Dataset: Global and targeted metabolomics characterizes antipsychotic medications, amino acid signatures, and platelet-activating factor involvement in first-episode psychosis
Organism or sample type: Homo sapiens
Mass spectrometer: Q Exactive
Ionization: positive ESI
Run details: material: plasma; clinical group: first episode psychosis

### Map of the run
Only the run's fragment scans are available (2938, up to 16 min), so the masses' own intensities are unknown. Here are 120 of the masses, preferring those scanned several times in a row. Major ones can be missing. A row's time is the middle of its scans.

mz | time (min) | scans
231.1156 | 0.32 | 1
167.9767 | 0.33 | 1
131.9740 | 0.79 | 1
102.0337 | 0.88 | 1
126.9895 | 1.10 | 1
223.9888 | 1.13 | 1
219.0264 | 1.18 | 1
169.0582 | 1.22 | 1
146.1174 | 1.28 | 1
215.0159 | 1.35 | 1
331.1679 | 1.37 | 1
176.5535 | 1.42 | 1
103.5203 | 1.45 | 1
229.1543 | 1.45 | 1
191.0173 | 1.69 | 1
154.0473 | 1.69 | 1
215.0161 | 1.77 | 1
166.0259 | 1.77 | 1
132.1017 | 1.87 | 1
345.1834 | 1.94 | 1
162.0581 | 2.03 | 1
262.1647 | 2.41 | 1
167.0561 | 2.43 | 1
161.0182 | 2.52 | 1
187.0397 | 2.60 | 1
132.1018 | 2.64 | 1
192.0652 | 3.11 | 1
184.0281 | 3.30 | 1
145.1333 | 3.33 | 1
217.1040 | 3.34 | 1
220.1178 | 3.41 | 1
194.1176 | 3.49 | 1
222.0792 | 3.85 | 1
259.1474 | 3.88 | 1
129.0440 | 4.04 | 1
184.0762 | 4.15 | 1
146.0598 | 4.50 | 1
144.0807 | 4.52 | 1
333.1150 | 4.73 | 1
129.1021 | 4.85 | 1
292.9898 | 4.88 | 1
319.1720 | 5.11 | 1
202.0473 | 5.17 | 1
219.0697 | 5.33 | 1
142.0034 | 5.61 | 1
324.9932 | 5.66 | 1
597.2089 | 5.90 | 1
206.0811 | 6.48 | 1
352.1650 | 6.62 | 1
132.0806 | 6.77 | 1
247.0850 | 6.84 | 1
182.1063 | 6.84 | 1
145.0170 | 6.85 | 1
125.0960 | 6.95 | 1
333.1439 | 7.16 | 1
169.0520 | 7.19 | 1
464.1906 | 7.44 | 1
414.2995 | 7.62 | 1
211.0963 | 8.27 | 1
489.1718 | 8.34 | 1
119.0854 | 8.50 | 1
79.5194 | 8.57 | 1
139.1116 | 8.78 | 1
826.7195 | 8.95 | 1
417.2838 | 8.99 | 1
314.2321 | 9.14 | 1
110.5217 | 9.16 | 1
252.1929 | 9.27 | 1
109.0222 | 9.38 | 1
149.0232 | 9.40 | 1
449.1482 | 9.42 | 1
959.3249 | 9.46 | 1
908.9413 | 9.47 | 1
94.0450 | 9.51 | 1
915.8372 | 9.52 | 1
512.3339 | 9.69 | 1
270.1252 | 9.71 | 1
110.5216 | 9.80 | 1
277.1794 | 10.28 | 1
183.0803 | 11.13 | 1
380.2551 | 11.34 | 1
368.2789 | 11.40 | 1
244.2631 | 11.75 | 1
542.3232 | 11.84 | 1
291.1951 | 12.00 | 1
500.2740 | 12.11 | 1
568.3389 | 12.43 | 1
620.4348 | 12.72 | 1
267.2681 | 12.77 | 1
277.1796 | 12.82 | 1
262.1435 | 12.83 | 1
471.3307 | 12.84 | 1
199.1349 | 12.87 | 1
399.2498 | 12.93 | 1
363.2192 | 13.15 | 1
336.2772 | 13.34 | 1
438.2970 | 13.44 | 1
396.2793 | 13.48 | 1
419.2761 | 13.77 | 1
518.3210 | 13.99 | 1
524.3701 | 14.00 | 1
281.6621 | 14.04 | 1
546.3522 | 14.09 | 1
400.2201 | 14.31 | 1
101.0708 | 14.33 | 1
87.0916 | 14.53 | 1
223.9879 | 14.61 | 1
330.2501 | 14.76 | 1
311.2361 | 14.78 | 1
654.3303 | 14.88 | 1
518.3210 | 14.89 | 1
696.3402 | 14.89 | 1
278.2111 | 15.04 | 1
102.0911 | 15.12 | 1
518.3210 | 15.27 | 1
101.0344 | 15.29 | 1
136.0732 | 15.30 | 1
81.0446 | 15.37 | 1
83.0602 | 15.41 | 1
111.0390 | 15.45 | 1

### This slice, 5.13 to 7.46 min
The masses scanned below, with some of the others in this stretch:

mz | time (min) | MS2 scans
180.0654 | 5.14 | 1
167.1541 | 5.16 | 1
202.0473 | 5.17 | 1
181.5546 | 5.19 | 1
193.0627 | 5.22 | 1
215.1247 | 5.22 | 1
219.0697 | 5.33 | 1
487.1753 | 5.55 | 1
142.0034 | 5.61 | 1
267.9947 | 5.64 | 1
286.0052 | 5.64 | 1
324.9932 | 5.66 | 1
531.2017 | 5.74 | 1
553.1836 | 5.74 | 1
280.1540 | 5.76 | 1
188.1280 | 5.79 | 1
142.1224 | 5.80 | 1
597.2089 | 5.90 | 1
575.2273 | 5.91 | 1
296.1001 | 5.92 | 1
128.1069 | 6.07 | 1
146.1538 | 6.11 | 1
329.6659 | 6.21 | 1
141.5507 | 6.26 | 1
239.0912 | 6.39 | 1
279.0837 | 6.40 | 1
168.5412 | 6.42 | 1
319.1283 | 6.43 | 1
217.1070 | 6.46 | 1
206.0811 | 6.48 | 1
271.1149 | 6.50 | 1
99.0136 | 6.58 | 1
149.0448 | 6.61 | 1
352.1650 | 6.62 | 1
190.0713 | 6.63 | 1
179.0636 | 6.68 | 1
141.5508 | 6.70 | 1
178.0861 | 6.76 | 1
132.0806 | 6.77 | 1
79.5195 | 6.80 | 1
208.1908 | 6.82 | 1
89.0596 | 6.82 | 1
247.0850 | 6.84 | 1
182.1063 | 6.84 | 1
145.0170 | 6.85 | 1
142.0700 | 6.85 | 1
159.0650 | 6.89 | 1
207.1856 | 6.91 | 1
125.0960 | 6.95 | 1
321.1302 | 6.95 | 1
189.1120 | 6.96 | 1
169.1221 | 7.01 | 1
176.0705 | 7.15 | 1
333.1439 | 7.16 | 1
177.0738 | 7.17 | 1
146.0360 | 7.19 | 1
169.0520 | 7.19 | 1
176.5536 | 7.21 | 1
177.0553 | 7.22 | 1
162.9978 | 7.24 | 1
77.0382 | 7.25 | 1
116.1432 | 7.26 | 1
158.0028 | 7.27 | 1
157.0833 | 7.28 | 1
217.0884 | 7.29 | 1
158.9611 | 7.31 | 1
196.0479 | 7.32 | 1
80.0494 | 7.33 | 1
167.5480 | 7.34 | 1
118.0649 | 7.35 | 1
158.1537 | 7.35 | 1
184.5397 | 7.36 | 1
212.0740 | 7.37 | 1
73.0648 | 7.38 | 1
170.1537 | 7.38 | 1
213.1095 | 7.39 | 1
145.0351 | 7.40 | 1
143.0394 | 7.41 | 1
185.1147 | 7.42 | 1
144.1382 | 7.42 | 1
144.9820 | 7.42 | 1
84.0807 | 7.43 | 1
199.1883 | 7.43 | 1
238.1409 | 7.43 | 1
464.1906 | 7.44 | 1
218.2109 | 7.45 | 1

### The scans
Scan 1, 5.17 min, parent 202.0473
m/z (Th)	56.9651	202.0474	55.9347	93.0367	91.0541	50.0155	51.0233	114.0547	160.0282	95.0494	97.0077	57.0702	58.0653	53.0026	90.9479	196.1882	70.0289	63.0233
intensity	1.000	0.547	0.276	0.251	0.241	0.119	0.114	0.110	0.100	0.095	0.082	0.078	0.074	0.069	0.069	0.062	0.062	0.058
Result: Ion formula C9H9NNaO3+; adduct and structure open. This ion alone may not settle the call. Some main peaks are unassigned, so the spectrum may be mixed.

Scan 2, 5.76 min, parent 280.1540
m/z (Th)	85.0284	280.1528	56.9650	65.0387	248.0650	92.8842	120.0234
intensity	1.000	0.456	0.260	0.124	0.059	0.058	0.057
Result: Ion formula probably C15H22NO4+. Confidence 0.76.
Assigned peaks:
- 280.1528 = C15H22NO4+ precursor
- 85.0284 = C4H5O2+
- 65.0387 = C5H5+

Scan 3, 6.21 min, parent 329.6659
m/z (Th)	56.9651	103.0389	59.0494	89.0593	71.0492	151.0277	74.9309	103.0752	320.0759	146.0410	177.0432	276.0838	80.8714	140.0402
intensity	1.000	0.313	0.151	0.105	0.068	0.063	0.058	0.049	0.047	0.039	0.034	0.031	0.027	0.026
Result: Small ions: 103.0389 C4H7O3+, 89.0593 C4H9O2+, 71.0492 C4H7O+, 59.0494 C3H7O+.

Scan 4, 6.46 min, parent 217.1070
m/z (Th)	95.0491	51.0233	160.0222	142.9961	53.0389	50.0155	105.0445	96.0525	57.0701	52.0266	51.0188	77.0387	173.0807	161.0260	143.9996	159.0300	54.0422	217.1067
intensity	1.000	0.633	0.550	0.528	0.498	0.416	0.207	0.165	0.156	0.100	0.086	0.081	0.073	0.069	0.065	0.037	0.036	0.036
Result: Small ions: 105.0445 C6H5N2+, 95.0491 C6H7O+, 57.0701 C4H9+, 53.0389 C4H5+, 51.0233 C4H3+.

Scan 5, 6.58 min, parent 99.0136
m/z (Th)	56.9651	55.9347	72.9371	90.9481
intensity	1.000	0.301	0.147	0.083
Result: Reads as inorganic or metal-containing ion. Confidence 0.80.

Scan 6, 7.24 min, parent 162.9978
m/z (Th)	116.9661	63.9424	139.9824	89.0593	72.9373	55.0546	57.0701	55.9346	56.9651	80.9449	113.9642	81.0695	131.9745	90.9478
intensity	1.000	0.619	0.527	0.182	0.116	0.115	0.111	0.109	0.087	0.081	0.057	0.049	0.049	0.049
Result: Reads as inorganic or metal-containing ion. Confidence 0.80.

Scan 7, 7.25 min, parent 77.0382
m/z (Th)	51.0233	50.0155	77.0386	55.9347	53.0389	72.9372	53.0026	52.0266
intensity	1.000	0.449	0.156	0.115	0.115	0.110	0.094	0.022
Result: Tentatively Phenol, Oc1ccccc1 (C6H6O, [M+H-H2O]+). Confidence 0.68.
Structure candidates for C6H6O [M+H-H2O]+, most likely first:
- Phenol, Oc1ccccc1 (68%)
- not listed (32%)
Assigned peaks:
- 77.0386 = C6H5+ precursor
- 51.0233 = C4H3+ (loss of C2H2)
- 50.0155 = C4H2+•

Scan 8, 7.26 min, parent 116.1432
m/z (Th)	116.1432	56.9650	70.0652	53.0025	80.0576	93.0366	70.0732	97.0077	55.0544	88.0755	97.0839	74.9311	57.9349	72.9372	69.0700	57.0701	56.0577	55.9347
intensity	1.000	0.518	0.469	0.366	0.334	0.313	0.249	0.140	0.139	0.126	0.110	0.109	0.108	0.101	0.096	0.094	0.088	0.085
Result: Ion formula probably C7H18N+. This scan alone may not settle the call.

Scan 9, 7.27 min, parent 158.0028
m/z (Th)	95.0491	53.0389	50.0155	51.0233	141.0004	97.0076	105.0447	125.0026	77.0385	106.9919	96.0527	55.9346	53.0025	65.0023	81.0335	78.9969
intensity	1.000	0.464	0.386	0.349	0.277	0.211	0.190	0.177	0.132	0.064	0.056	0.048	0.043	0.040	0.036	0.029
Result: Unknown.

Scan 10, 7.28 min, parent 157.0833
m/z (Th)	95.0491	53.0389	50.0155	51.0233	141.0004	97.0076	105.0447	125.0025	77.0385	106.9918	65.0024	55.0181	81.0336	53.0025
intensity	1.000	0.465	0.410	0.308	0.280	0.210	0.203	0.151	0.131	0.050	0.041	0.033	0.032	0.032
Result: Ion formula probably C6H14NaO3+. This spectrum alone may not be enough to confirm it.

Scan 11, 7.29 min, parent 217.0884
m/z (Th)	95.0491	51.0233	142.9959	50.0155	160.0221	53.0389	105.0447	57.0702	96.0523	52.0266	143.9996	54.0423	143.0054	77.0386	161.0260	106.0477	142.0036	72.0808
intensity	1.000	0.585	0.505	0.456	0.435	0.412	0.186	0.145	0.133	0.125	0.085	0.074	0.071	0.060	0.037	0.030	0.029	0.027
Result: Small ions: 95.0491 C6H7O+, 57.0702 C4H9+, 53.0389 C4H5+, 51.0233 C4H3+.

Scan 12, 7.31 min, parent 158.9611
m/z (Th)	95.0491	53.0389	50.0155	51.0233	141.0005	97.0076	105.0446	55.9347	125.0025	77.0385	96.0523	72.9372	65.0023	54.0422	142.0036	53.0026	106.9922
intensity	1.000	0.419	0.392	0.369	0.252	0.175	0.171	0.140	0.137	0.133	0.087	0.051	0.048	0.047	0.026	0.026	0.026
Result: No annotation.

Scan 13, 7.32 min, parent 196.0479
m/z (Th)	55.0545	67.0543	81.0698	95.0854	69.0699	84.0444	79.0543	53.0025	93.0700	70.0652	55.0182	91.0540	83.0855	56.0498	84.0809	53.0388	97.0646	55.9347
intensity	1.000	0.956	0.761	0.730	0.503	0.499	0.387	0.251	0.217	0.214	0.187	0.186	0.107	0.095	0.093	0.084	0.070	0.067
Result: Small ions: 91.0540 C7H7+, 84.0444 C4H6NO+, 56.0498 C3H6N+, 55.0182 C3H3O+, 53.0388 C4H5+. Commonly read as 91.0540 (benzyl or tropylium), 84.0444 (glutamate or glutamine fragment), though other structures fit.

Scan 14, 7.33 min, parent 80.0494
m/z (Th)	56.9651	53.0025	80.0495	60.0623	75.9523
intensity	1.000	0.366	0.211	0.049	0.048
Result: Ion formula probably C5H6N+. This scan alone may not settle the call. Some main peaks are unassigned, so the spectrum may be mixed.

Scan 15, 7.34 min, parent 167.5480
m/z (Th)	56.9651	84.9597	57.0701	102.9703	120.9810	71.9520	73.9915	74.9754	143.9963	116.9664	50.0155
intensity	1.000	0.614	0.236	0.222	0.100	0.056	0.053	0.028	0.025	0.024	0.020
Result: Reads as inorganic or metal-containing ion. Confidence 0.80.

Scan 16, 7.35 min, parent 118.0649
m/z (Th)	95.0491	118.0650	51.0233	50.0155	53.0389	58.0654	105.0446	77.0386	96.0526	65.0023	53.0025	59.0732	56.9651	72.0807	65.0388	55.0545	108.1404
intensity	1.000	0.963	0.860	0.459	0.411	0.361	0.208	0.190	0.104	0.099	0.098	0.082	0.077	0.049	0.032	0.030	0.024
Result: Ion formula C8H8N+; adduct and structure open. Confidence 0.99.
Assigned peaks:
- 118.0650 = C8H8N+ precursor
- 77.0386 = C6H5+ (loss of C2H3N)
- 53.0389 = C4H5+ (loss of C4H3N)
- 51.0233 = C4H3+ (loss of C4H5N)
- 50.0155 = C4H2+•

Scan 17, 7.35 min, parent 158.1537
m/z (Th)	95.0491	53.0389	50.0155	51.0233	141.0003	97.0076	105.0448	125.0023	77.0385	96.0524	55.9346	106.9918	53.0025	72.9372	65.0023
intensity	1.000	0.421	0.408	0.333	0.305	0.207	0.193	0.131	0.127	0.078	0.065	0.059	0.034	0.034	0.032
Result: Ion formula probably C9H20NO+. This spectrum alone may not be enough to confirm it. Some main peaks are unassigned, so the spectrum may be mixed.

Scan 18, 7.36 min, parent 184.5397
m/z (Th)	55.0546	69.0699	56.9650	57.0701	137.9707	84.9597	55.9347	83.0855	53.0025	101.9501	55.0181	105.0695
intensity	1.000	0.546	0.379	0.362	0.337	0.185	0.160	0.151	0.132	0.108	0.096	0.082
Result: Not annotated.

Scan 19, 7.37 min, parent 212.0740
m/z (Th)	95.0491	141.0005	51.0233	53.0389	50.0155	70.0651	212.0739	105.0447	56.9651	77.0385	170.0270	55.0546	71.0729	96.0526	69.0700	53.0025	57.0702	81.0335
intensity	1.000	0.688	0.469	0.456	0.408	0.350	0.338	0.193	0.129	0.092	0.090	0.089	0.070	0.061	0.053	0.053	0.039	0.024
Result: Ion formula probably C10H14NO2S+. Confidence 0.54.
Structure candidates for C10H13NO2S [M+H]+, most likely first:
- 1-(benzenesulfonyl)pyrrolidine, O=S(=O)(c1ccccc1)N1CCCC1 (44%)
- not listed (56%)
Assigned peaks:
- 212.0739 = C10H14NO2S+ precursor
- 170.0270 = C7H8NO2S+ (loss of C3H6)
- 141.0005 = C6H5O2S+ (loss of C4H9N)
- 95.0491 = C6H7O+
- 77.0385 = C6H5+
- 70.0651 = C4H8N+
- 69.0700 = C5H9+
- 55.0546 = C4H7+
- 53.0389 = C4H5+
- 53.0025 = C3HO+
- 51.0233 = C4H3+
- 50.0155 = C4H2+•

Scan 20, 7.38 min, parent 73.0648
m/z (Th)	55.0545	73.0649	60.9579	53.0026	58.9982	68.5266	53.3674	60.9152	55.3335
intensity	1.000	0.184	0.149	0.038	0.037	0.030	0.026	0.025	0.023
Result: Ion C4H9O+, likely [M+H]+ of C4H8O; structure open. Confidence 0.95.
Structure candidates for C4H8O [M+H]+, most likely first:
- Tetrahydrofuran, C1CCOC1 (34%)
- Butanone, CCC(C)=O (8%)
- 2-methylpropanal, CC(C)C=O (6%)
- Cyclobutanol, OC1CCC1 (3%)
- not listed (49%)
Assigned peaks:
- 73.0649 = C4H9O+ precursor
- 55.0545 = C4H7+ (loss of H2O)

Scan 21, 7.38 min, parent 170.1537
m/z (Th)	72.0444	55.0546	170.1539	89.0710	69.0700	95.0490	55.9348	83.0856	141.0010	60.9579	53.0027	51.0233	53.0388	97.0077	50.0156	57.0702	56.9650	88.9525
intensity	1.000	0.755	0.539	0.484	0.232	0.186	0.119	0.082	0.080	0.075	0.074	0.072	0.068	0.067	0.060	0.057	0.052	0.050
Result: Ion C10H20NO+, likely [M+H]+ of C10H19NO; structure open. Confidence 0.80.
Assigned peaks:
- 170.1539 = C10H20NO+ precursor
- 83.0856 = C6H11+ (loss of C4H9NO)
- 72.0444 = C3H6NO+ (loss of C7H14)
- 69.0700 = C5H9+
- 57.0702 = C4H9+
- 55.0546 = C4H7+
- 53.0388 = C4H5+
- 53.0027 = C3HO+
- 51.0233 = C4H3+

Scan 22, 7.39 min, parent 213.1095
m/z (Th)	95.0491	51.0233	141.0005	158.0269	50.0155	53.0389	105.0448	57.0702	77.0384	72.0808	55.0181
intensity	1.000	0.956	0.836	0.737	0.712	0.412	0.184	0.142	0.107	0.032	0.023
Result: Small ions: 105.0448 C6H5N2+, 57.0702 C4H9+.

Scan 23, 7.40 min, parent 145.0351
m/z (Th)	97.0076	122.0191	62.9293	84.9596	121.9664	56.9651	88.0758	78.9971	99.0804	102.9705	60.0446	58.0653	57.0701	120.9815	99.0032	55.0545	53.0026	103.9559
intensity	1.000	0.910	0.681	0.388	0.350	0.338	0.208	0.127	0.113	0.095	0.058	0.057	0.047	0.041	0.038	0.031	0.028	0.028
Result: Unassigned.

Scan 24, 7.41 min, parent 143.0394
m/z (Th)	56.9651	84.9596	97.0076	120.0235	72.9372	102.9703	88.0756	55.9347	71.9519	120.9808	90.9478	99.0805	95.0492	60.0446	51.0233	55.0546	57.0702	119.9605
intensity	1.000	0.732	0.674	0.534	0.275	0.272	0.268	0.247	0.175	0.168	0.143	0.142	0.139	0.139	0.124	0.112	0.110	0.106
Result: Small ions: 95.0492 C6H7O+, 51.0233 C4H3+.

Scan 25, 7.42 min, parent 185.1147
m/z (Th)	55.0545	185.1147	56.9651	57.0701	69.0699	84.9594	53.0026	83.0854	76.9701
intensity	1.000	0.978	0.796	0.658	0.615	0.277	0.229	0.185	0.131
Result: Ion formula probably C8H18NaO3+. This scan alone may not settle the call. Confidence 0.74.
Assigned peaks:
- 185.1147 = C8H18NaO3+ precursor
- 83.0854 = C6H11+
- 69.0699 = C5H9+
- 57.0701 = C4H9+
- 55.0545 = C4H7+

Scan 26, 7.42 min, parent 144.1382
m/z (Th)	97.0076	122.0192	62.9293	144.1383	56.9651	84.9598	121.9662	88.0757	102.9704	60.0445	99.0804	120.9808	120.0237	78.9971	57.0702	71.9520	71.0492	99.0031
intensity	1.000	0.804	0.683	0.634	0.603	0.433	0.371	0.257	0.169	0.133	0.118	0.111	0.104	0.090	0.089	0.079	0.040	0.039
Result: Ion C8H18NO+, likely [M+H]+ of C8H17NO; structure open. Some main peaks are unassigned, so the spectrum may be mixed.

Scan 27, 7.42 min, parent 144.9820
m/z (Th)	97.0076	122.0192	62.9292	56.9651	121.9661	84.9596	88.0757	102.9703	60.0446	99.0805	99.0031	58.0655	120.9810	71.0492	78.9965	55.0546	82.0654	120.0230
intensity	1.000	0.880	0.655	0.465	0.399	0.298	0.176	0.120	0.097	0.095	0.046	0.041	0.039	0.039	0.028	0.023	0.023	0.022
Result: Reads as inorganic or metal-containing ion. This scan alone may not settle the call. Confidence 0.78.

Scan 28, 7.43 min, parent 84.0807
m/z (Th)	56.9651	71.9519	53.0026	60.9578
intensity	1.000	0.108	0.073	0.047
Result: Ion formula C5H10N+; adduct and structure open. This scan alone may not settle the call. Some main peaks are unassigned, so the spectrum may be mixed.

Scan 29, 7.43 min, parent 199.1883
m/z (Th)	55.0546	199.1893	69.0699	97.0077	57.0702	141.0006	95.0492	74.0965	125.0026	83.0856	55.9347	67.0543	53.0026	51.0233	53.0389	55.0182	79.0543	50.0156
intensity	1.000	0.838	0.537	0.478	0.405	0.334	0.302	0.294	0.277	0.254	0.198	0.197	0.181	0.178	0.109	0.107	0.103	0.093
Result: Ion C12H24NO+, likely [M+H]+ of C12H23NO; structure open. What was isolated is the M+1 isotope of that ion. Confidence 0.92.

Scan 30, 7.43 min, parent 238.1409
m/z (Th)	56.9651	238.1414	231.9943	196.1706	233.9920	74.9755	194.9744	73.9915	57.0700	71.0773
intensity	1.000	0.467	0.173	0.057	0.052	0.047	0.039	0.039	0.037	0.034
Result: Ion formula C11H21NNaO3+; adduct and structure open. This ion alone may not settle the call. Some main peaks are unassigned, so the spectrum may be mixed.

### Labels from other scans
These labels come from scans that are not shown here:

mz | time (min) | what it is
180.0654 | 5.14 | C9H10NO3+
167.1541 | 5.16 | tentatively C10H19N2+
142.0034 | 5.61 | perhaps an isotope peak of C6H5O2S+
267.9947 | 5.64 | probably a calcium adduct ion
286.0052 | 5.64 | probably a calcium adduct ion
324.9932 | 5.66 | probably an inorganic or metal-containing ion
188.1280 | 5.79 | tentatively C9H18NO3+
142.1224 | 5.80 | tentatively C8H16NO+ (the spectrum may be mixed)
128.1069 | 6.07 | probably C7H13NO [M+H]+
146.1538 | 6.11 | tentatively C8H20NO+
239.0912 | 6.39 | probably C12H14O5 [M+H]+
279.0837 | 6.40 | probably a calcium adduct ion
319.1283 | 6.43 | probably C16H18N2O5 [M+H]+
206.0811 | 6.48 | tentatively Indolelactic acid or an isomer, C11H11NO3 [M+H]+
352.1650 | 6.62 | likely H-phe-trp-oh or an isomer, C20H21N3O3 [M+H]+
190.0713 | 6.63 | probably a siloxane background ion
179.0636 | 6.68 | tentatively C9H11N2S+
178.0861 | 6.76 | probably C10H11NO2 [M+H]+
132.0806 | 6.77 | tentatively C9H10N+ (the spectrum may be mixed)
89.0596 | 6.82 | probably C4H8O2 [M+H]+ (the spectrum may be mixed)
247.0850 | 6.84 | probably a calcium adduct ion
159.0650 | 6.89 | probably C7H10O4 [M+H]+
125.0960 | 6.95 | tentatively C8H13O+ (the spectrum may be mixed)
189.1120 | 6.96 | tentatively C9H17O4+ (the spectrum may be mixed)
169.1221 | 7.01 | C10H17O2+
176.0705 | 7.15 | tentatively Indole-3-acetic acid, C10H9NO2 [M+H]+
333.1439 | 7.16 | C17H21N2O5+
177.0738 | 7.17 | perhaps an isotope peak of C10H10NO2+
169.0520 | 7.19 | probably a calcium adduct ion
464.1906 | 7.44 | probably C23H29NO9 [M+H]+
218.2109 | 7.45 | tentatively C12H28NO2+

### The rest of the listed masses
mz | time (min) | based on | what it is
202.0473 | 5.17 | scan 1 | probably C9H9NNaO3+ (the spectrum may be mixed)
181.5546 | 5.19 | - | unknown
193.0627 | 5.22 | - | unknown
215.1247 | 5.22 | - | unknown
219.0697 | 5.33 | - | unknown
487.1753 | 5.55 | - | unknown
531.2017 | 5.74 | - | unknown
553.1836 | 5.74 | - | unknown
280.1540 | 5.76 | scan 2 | tentatively C15H22NO4+
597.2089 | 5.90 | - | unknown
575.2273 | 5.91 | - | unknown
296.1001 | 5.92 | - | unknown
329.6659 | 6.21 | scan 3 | unknown
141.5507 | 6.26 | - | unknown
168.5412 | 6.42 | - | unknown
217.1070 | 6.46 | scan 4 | unknown
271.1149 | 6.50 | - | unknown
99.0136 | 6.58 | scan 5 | probably an inorganic or metal-containing ion
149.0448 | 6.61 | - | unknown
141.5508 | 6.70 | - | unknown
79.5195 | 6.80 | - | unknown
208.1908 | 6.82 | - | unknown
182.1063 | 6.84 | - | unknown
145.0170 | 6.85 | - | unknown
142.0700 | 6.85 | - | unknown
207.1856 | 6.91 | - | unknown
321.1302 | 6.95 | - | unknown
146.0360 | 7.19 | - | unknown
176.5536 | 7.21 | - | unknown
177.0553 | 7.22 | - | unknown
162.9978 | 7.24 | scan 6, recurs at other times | probably an inorganic or metal-containing ion (perhaps background, or a peak's tail)
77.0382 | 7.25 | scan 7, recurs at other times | tentatively Phenol, C6H6O [M+H-H2O]+ (perhaps background, or a peak's tail)
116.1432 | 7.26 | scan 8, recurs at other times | tentatively C7H18N+ (perhaps background, or a peak's tail)
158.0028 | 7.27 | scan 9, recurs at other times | unknown (perhaps background, or a peak's tail)
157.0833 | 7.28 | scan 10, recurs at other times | tentatively C6H14NaO3+ (perhaps background, or a peak's tail)
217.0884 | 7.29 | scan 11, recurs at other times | unknown (perhaps background, or a peak's tail)
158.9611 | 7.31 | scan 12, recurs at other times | unknown (perhaps background, or a peak's tail)
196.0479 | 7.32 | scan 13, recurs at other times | unknown (perhaps background, or a peak's tail)
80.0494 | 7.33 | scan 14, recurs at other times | tentatively C5H6N+ (the spectrum may be mixed) (perhaps background, or a peak's tail)
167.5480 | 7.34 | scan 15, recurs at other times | probably an inorganic or metal-containing ion (perhaps background, or a peak's tail)
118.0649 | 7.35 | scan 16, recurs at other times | C8H8N+ (perhaps background, or a peak's tail)
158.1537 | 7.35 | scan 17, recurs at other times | tentatively C9H20NO+ (the spectrum may be mixed) (perhaps background, or a peak's tail)
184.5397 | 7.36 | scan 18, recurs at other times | unknown (perhaps background, or a peak's tail)
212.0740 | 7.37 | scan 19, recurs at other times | tentatively C10H14NO2S+ (perhaps background, or a peak's tail)
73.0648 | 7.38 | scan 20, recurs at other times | probably C4H8O [M+H]+ (perhaps background, or a peak's tail)
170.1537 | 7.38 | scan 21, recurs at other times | probably C10H19NO [M+H]+ (perhaps background, or a peak's tail)
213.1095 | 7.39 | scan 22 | unknown
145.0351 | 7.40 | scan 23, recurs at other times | unknown (perhaps background, or a peak's tail)
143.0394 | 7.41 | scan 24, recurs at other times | unknown (perhaps background, or a peak's tail)
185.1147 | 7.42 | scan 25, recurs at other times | tentatively C8H18NaO3+ (perhaps background, or a peak's tail)
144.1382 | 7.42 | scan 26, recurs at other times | probably C8H17NO [M+H]+ (the spectrum may be mixed) (perhaps background, or a peak's tail)
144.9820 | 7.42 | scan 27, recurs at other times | probably an inorganic or metal-containing ion (perhaps background, or a peak's tail)
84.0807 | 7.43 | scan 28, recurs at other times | probably C5H10N+ (the spectrum may be mixed) (perhaps background, or a peak's tail)
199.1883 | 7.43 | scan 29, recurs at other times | perhaps an isotope peak of C12H24NO+ (perhaps background, or a peak's tail)
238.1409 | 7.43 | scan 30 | probably C11H21NNaO3+ (the spectrum may be mixed)